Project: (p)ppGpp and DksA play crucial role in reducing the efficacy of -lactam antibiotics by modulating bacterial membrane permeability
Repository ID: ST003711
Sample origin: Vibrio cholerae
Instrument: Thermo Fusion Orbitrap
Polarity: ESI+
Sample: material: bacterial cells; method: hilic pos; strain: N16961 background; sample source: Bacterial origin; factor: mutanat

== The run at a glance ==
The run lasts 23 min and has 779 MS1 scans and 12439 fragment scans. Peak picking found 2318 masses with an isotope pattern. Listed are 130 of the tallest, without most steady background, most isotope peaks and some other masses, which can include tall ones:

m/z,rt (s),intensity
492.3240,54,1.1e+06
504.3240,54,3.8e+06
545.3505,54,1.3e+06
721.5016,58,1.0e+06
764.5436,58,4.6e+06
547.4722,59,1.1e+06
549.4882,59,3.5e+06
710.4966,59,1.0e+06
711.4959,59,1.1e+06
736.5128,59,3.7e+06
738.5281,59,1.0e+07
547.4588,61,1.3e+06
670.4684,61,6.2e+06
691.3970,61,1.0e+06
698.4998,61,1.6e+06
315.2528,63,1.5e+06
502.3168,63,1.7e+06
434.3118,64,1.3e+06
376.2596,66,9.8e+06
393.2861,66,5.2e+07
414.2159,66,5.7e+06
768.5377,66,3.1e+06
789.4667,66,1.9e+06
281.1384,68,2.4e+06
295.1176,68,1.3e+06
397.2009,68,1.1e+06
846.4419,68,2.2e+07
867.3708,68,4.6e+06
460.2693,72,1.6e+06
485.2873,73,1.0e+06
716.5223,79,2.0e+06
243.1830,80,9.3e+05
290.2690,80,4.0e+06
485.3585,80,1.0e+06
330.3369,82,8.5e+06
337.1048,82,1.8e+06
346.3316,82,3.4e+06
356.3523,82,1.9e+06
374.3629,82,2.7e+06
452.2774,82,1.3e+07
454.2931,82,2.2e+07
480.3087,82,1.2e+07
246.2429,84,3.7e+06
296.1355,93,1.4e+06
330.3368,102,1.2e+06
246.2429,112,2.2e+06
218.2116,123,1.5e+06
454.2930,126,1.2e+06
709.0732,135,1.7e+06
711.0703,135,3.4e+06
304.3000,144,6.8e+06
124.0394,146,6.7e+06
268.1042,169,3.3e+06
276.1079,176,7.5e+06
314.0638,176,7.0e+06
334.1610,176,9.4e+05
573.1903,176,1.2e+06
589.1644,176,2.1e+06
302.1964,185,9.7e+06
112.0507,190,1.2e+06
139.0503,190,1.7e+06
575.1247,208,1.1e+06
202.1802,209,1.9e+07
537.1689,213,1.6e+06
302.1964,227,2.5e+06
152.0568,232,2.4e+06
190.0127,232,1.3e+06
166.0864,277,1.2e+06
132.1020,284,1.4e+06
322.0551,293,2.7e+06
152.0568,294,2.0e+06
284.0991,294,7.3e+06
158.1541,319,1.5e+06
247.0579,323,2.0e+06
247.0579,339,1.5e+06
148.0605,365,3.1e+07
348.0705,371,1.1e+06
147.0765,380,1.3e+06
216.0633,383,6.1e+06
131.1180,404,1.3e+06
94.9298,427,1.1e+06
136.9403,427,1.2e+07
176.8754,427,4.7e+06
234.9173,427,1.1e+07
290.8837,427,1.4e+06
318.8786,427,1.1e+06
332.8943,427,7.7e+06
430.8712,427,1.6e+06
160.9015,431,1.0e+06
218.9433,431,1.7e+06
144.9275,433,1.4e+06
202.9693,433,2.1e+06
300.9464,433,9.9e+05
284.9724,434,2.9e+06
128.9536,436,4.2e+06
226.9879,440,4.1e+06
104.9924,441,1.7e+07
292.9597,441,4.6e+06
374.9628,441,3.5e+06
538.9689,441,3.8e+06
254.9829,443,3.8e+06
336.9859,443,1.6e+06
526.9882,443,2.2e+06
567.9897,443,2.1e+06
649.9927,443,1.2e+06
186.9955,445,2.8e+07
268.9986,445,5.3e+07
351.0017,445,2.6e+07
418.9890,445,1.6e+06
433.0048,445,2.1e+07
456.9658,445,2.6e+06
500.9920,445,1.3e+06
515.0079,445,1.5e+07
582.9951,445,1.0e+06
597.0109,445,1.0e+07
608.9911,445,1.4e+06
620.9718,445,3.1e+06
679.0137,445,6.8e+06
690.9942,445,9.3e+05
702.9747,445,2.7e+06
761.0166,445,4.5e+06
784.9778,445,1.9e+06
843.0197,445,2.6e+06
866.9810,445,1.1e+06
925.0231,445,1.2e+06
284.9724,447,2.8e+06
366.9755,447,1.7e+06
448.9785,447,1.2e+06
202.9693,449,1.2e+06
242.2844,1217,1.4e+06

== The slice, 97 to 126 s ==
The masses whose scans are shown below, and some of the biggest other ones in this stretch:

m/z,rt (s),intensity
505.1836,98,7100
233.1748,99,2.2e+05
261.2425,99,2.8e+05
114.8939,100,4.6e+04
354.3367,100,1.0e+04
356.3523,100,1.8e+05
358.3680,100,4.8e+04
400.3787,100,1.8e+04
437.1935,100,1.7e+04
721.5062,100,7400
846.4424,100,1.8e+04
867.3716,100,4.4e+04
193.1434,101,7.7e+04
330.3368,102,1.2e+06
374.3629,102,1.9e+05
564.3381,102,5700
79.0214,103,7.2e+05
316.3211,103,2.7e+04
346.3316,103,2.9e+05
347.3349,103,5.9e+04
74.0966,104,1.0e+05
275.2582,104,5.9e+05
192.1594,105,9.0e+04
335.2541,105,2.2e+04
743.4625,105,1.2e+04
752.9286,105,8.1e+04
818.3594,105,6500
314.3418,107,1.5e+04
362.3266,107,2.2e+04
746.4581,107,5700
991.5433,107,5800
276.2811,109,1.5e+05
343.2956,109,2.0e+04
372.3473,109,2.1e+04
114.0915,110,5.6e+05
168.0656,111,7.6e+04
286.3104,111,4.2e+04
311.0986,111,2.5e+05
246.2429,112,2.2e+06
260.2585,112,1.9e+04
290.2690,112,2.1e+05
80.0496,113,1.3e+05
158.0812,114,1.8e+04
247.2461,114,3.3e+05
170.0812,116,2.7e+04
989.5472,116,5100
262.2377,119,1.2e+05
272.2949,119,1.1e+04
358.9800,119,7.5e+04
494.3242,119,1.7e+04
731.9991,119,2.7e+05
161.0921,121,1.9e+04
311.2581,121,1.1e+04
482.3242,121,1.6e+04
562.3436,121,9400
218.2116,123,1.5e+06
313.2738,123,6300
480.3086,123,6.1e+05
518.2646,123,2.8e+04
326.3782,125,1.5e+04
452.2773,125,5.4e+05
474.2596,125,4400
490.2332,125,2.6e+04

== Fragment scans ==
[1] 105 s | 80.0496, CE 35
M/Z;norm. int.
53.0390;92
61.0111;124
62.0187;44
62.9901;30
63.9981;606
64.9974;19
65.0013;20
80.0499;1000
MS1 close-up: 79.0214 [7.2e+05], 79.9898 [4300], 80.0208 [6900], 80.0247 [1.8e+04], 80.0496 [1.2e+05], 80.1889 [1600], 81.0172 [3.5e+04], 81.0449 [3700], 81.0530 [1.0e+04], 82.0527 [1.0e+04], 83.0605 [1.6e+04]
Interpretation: Best ion formula, uncertain: C5H6N+.

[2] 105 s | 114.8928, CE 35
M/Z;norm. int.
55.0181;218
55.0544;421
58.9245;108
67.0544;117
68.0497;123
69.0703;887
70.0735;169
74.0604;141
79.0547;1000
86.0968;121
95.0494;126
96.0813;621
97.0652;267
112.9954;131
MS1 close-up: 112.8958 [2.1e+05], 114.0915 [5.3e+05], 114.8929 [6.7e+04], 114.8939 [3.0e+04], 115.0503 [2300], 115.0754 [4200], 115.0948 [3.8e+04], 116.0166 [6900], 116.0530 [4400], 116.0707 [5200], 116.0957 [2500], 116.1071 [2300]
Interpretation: No annotation. The spectrum may be mixed.

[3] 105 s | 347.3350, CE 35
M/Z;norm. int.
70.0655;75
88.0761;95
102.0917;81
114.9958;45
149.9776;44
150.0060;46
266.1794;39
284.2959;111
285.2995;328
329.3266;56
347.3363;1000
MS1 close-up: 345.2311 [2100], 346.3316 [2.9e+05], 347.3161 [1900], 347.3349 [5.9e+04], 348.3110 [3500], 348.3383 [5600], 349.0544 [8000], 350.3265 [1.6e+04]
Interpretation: Best ion formula, uncertain: C20H44NO3+. The selected precursor is its M+1 isotope peak.

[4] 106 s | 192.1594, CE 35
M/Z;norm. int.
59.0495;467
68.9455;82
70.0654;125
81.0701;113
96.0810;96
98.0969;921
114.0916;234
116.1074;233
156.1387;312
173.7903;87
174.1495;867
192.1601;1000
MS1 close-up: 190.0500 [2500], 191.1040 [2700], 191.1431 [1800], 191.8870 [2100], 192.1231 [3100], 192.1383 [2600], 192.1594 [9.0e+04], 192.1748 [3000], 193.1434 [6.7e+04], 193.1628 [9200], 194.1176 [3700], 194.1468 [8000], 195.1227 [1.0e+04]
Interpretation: Assigned product ions: 174.1495 C9H20NO2+, 156.1387 C9H18NO+, 116.1074 C6H14NO+, 114.0916 C6H12NO+, 98.0969 C6H12N+, 59.0495 C3H7O+. [M+H]+, C9H21NO3, CC(O)CN(CC(C)O)CC(C)O, Triisopropanolamine [level 2]

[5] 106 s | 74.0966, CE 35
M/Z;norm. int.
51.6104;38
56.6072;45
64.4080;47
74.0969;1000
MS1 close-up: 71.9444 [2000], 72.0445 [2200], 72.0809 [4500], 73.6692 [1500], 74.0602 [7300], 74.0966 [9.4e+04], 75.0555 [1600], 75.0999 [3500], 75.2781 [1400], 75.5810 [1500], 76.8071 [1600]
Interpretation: Best ion formula, uncertain: C4H12N+. May be an in-source fragment.

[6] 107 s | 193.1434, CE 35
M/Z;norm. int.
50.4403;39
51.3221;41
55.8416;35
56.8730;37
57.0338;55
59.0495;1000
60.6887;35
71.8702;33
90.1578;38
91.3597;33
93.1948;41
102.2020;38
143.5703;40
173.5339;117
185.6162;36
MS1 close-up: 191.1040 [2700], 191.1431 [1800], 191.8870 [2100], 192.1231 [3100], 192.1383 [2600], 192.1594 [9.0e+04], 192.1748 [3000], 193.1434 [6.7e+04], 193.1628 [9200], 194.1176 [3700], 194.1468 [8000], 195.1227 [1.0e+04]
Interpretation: Fragments: 59.0495 C3H7O+, 57.0338 C3H5O+. C9H21O4+; most likely C9H20O4 as [M+H]+. No structure assigned. Confidence 0.97. Likely class: Organooxygen compounds.
Chance of each structure for C9H20O4 [M+H]+:
- 0.19 2-[2-(2-hydroxypropoxy)propoxy]propan-1-ol, CC(O)COC(C)COC(C)CO
- 0.10 1-[2-(2-hydroxypropoxy)propoxy]propan-2-ol, CC(O)COCC(C)OCC(C)O
- 0.07 3-[3-(3-hydroxypropoxy)propoxy]propan-1-ol, OCCCOCCCOCCCO
- 0.64 something else

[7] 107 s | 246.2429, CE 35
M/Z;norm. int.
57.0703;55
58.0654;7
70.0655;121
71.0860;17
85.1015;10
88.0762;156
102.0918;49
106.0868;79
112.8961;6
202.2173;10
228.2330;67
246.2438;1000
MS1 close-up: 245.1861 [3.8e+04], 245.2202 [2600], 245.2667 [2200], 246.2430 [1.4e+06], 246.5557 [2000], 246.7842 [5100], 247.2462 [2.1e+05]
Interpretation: Fragment formulas: 228.2330 C14H30NO+, 71.0860 C5H11+, 57.0703 C4H9+. Composition C14H32NO2+; not identified further. Confidence 1.00.

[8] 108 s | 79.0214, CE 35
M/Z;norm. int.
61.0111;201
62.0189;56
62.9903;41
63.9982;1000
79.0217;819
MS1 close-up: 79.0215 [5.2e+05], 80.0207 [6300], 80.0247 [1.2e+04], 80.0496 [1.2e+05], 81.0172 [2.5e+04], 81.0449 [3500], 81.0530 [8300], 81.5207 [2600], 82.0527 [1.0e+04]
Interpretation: Fragments: 62.9903 CH3OS+, 61.0111 C2H5S+. [M+H]+ of C2H6OS; probably Dimethyl sulfoxide, C[S+](C)[O-] or a near isomer. Confidence 0.87.
Chance of each structure for C2H6OS [M+H]+:
- 0.45 Dimethyl sulfoxide, C[S+](C)[O-]
- 0.55 something else

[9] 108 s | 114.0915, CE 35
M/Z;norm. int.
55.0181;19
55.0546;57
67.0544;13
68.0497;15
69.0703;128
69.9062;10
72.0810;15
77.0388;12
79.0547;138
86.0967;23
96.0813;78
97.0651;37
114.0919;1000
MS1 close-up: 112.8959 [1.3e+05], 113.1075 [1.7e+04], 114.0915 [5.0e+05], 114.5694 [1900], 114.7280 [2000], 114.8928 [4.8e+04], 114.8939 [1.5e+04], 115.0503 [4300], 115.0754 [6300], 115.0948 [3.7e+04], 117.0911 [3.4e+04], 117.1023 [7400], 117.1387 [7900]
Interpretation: Peaks explained: 96.0813 C6H10N+, 79.0547 C6H7+, 69.0703 C5H9+. Composition C6H12NO+; not identified further. Confidence 1.00.

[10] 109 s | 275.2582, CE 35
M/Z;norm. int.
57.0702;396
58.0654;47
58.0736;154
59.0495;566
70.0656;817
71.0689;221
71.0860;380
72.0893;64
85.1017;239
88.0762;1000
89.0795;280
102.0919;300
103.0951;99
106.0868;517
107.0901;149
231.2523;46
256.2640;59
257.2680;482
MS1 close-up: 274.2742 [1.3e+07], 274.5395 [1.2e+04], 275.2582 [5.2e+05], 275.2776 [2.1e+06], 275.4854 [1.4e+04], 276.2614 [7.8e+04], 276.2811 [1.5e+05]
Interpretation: No annotation. The spectrum may be mixed.

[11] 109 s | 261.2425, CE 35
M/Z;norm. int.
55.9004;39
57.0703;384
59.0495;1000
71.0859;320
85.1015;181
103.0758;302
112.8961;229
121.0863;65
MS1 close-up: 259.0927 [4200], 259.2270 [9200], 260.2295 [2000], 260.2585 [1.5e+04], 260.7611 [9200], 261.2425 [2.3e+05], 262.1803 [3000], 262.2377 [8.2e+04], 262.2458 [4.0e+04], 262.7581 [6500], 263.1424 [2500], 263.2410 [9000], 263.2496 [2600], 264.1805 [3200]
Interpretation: Peaks explained: 71.0859 C5H11+, 59.0495 C3H7O+, 57.0703 C4H9+. C15H33O3+; most likely C15H32O3 as [M+H]+. No structure assigned. Confidence 0.97. Likely class: Organooxygen compounds.
Chance of each structure for C15H32O3 [M+H]+:
- 0.45 1-[2-(2-methoxyethoxy)ethoxy]decane, CCCCCCCCCCOCCOCCOC
- 0.55 something else

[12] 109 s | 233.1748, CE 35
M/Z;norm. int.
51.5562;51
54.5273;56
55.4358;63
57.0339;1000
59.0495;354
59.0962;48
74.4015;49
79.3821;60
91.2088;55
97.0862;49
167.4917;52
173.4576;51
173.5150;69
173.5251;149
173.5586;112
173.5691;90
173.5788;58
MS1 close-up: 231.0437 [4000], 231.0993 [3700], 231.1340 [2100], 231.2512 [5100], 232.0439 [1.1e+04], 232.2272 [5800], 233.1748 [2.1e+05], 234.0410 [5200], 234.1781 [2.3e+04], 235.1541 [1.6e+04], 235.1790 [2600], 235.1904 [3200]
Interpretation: Assigned product ions: 59.0495 C3H7O+, 57.0339 C3H5O+. Composition C12H25O4+; not identified further. Confidence 0.96.
Chance of each structure:
- 0.05 Tetrapropylene glycol, CC(O)COC(C)COC(C)COC(C)CO as [M+H-H2O]+
- 0.05 CC=COCC(C)OCC(C)OCC(C)O as [M+H]+
- 0.04 CC=COC(C)COCC(C)OCC(C)O as [M+H]+ (in silico)
- 0.04 3-[3-(3-prop-2-enoxypropoxy)propoxy]propan-1-ol, C=CCOCCCOCCCOCCCO as [M+H]+
- 0.82 something else

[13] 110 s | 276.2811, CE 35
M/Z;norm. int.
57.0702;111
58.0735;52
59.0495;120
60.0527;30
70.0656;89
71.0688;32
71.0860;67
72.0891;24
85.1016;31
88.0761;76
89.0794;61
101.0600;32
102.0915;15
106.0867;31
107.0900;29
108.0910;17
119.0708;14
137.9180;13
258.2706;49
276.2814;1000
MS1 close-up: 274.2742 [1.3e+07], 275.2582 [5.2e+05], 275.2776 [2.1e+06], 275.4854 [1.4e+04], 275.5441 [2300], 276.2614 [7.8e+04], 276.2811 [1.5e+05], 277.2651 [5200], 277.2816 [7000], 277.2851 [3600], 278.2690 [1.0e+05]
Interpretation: Best ion formula, uncertain: C16H36NO2+. The selected precursor is its M+2 isotope peak. Confidence 0.86.

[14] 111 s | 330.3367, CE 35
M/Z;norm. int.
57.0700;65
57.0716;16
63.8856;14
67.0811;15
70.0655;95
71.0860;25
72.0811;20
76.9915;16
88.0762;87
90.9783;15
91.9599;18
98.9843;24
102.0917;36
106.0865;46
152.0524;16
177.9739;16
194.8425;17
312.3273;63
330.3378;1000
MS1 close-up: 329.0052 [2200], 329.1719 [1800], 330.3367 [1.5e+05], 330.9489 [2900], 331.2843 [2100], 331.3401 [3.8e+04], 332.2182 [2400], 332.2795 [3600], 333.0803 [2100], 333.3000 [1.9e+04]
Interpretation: Fragment formulas: 312.3273 C20H42NO+, 71.0860 C5H11+, 57.0700 C4H9+. Composition C20H44NO2+; not identified further. Confidence 1.00.

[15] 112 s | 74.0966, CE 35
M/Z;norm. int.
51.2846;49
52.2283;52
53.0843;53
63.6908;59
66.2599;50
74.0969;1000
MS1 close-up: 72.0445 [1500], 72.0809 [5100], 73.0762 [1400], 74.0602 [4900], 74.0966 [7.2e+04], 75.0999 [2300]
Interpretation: Best ion formula, uncertain: C4H12N+. May be an in-source fragment.

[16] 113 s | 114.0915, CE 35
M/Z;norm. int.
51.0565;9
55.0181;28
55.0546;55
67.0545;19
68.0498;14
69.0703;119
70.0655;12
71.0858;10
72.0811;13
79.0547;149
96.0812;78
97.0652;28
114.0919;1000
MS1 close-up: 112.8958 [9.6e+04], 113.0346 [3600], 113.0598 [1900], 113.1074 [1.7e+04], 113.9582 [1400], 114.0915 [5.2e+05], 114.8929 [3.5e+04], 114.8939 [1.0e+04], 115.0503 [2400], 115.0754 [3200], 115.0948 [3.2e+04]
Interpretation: Peaks explained: 97.0652 C6H9O+, 96.0812 C6H10N+, 79.0547 C6H7+, 69.0703 C5H9+, 55.0546 C4H7+, 55.0181 C3H3O+. Composition C6H12NO+; not identified further. Confidence 1.00.

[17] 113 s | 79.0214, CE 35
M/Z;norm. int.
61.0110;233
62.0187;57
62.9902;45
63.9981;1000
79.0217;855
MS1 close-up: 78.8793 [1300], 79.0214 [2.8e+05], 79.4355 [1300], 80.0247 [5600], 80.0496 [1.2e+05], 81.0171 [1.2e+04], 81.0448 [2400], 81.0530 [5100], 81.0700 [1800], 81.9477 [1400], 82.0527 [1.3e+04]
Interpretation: Fragments: 62.9902 CH3OS+, 61.0110 C2H5S+. [M+H]+ of C2H6OS; probably Dimethyl sulfoxide, C[S+](C)[O-] or a near isomer. Confidence 0.87.
Chance of each structure for C2H6OS [M+H]+:
- 0.45 Dimethyl sulfoxide, C[S+](C)[O-]
- 0.55 something else

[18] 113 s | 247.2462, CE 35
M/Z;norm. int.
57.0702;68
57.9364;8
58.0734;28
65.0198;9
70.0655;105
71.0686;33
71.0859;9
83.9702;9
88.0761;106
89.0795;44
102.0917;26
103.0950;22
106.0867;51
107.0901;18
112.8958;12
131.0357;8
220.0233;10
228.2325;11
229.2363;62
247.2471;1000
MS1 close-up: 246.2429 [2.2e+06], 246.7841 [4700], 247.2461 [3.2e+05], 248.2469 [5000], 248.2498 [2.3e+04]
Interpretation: Best ion formula, uncertain: C14H32NO2+. The selected precursor is its M+1 isotope peak. Confidence 0.89.

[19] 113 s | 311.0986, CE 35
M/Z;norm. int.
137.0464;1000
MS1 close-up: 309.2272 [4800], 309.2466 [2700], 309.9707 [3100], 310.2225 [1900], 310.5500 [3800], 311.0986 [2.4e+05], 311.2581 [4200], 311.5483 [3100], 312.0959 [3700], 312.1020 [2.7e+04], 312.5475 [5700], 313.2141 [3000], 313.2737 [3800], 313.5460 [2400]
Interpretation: C12H15N4O6+; most likely C12H14N4O6 as [M+H]+. No structure assigned. Confidence 1.00. Likely class: Purine nucleosides.
Chance of each structure for C12H14N4O6 [M+H]+:
- 0.28 CC(=O)OCC1OC(n2cnc3c(=O)[nH]cnc32)C(O)C1O
- 0.72 something else

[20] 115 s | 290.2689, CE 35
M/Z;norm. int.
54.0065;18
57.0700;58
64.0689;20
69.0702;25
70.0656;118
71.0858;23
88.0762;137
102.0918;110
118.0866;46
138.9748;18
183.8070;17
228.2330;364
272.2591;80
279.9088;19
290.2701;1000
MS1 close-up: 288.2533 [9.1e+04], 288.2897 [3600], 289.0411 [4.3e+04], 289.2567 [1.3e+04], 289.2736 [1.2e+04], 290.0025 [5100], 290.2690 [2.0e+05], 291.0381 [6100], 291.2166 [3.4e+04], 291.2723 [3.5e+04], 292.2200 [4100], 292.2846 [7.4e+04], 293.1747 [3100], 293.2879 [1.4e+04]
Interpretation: Assigned ions: 228.2330 C14H30NO+, 102.0918 C5H12NO+, 88.0762 C4H10NO+, 70.0656 C4H8N+. [M+H]+ of C16H35NO3; a weak lead is 2-[decyl-[2-(2-hydroxyethoxy)ethyl]amino]ethanol, CCCCCCCCCCN(CCO)CCOCCO or something close to it. Confidence 0.68. Likely class: Organonitrogen compounds.

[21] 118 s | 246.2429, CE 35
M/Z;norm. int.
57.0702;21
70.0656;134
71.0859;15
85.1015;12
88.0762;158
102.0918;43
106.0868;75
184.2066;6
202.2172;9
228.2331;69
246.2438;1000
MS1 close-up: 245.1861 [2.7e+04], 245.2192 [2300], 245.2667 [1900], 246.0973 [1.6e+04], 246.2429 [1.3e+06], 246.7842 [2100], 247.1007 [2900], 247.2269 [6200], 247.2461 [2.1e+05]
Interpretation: Fragment formulas: 228.2331 C14H30NO+, 85.1015 C6H13+, 71.0859 C5H11+, 57.0702 C4H9+. Composition C14H32NO2+; not identified further. Confidence 1.00.

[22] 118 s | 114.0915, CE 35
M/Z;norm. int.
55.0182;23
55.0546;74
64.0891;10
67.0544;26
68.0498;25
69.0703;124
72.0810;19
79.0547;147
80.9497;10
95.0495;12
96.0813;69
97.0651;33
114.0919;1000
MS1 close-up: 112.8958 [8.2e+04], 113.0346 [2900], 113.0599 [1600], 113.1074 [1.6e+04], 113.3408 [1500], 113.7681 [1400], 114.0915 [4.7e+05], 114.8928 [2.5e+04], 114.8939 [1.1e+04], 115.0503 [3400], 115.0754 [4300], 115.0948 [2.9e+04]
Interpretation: Peaks explained: 79.0547 C6H7+, 69.0703 C5H9+. Composition C6H12NO+; not identified further. Confidence 1.00.

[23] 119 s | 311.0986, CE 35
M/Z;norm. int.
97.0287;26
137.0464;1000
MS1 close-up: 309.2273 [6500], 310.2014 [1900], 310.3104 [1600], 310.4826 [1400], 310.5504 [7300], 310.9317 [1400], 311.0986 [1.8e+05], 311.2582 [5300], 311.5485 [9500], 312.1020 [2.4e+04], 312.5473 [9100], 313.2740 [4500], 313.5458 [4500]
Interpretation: C12H15N4O6+; most likely C12H14N4O6 as [M+H]+. No structure assigned. Confidence 1.00. Likely class: Purine nucleosides.
Chance of each structure for C12H14N4O6 [M+H]+:
- 0.28 CC(=O)OCC1OC(n2cnc3c(=O)[nH]cnc32)C(O)C1O
- 0.72 something else

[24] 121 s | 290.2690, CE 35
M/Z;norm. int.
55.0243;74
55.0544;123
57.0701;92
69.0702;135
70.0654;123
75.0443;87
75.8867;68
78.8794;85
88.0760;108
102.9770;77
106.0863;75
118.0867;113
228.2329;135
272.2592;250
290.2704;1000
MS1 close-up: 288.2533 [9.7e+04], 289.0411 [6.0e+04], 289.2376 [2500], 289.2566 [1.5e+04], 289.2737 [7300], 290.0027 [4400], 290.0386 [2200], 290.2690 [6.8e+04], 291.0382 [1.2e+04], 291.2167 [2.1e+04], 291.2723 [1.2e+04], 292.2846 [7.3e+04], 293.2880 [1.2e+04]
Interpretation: Assigned product ions: 272.2592 C16H34NO2+, 228.2329 C14H30NO+, 69.0702 C5H9+, 55.0544 C4H7+. C16H36NO3+; most likely C16H35NO3 as [M+H]+. No structure assigned. Confidence 0.90. Likely class: Organonitrogen compounds.
Chance of each structure for C16H35NO3 [M+H]+:
- 0.14 1-[bis(2-hydroxyethyl)amino]dodecan-2-ol, CCCCCCCCCCC(O)CN(CCO)CCO
- 0.86 something else

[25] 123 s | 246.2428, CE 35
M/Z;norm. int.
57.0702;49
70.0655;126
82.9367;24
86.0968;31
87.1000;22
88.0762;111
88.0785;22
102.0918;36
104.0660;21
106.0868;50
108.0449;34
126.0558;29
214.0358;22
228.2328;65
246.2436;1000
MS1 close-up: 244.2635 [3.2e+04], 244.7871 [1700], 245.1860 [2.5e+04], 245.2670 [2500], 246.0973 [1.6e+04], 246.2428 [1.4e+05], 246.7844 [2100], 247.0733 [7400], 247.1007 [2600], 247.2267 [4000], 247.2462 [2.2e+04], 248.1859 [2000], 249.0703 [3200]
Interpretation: Fragments: 228.2328 C14H30NO+, 57.0702 C4H9+. Composition C14H32NO2+; not identified further. Confidence 1.00.

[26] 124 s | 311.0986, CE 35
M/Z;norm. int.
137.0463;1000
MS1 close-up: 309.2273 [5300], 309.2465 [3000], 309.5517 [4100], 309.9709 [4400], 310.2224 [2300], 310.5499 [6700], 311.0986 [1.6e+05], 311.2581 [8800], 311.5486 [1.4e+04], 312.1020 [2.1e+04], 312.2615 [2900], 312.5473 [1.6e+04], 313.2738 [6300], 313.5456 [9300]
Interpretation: Best ion formula, uncertain: C12H15N4O6+. Confidence 0.83.

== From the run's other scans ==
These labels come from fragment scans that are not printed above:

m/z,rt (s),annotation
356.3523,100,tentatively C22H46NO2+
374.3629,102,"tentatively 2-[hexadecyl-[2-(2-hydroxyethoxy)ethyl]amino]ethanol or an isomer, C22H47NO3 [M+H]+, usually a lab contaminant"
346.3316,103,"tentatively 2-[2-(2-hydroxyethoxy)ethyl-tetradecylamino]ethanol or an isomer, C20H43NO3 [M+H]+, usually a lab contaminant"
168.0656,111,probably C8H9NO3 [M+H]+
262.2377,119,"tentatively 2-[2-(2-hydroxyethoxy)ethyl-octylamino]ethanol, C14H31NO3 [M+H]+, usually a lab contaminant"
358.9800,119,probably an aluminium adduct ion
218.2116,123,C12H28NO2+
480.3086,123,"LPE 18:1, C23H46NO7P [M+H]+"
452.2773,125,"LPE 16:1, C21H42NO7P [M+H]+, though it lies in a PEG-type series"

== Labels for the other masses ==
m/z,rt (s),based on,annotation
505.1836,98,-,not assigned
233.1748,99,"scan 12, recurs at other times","C12H25O4+ (perhaps background, or a peak's tail)"
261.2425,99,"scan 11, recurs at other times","probably C15H32O3 [M+H]+ (perhaps background, or a peak's tail)"
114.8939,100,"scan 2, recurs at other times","not assigned (perhaps background, or a peak's tail)"
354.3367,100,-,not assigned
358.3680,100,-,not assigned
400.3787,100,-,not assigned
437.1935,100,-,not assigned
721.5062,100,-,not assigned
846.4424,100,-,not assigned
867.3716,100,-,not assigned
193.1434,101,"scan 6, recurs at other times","probably C9H20O4 [M+H]+ (perhaps background, or a peak's tail)"
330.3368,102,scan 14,"C20H44NO2+, in a PEG-type series, so probably a contaminant"
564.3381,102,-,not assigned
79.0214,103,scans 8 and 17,"likely Dimethyl sulfoxide or an isomer, C2H6OS [M+H]+, usually a lab contaminant"
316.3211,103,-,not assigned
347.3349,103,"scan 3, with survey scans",probably an isotope peak of 346.3316
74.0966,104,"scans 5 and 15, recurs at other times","tentatively C4H12N+ (perhaps background, or a peak's tail)"
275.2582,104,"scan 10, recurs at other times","not assigned (perhaps background, or a peak's tail)"
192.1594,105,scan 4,"putatively Triisopropanolamine, C9H21NO3 [M+H]+, usually a lab contaminant"
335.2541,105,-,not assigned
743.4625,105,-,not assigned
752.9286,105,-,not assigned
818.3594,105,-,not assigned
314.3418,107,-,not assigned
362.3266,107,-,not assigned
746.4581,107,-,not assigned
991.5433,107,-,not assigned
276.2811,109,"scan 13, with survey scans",probably an isotope peak of 274.2742
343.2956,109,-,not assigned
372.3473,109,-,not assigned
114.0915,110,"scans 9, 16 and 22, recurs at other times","C6H12NO+ (perhaps background, or a peak's tail)"
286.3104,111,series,"likely a PEG-type polymer or detergent, in a series 44.026 Da apart in neutral mass"
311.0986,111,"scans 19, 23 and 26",probably C12H14N4O6 [M+H]+
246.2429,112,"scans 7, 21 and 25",C14H32NO2+
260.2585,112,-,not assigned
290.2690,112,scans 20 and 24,"tentatively 2-[decyl-[2-(2-hydroxyethoxy)ethyl]amino]ethanol or an isomer, C16H35NO3 [M+H]+, usually a lab contaminant"
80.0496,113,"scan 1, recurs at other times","tentatively C5H6N+ (perhaps background, or a peak's tail)"
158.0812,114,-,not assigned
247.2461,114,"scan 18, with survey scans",probably an isotope peak of 246.2429
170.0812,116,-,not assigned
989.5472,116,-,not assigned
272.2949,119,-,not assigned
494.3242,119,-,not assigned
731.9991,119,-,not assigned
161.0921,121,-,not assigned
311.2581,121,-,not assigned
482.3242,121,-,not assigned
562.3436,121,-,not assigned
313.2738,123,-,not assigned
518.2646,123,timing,probably [M+K]+ of the molecule that gives 480.3086 (LPE 18:1)
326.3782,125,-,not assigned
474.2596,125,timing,"probably [M+Na]+ of the molecule that gives 452.2773 (LPE 16:1), though it lies in a PEG-type series"
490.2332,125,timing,"probably [M+K]+ of the molecule that gives 452.2773 (LPE 16:1), though it lies in a PEG-type series"

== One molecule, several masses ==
- At 123 s, 2 masses probably come from one molecule, LPE 18:1 (C23H46NO7P): 480.3086 [M+H]+ and 518.2646 [M+K]+.
- At 125 s, 3 masses probably come from one molecule, LPE 16:1 (C21H42NO7P), though it lies in a PEG-type series: 452.2773 [M+H]+, 474.2596 [M+Na]+ and 490.2332 [M+K]+.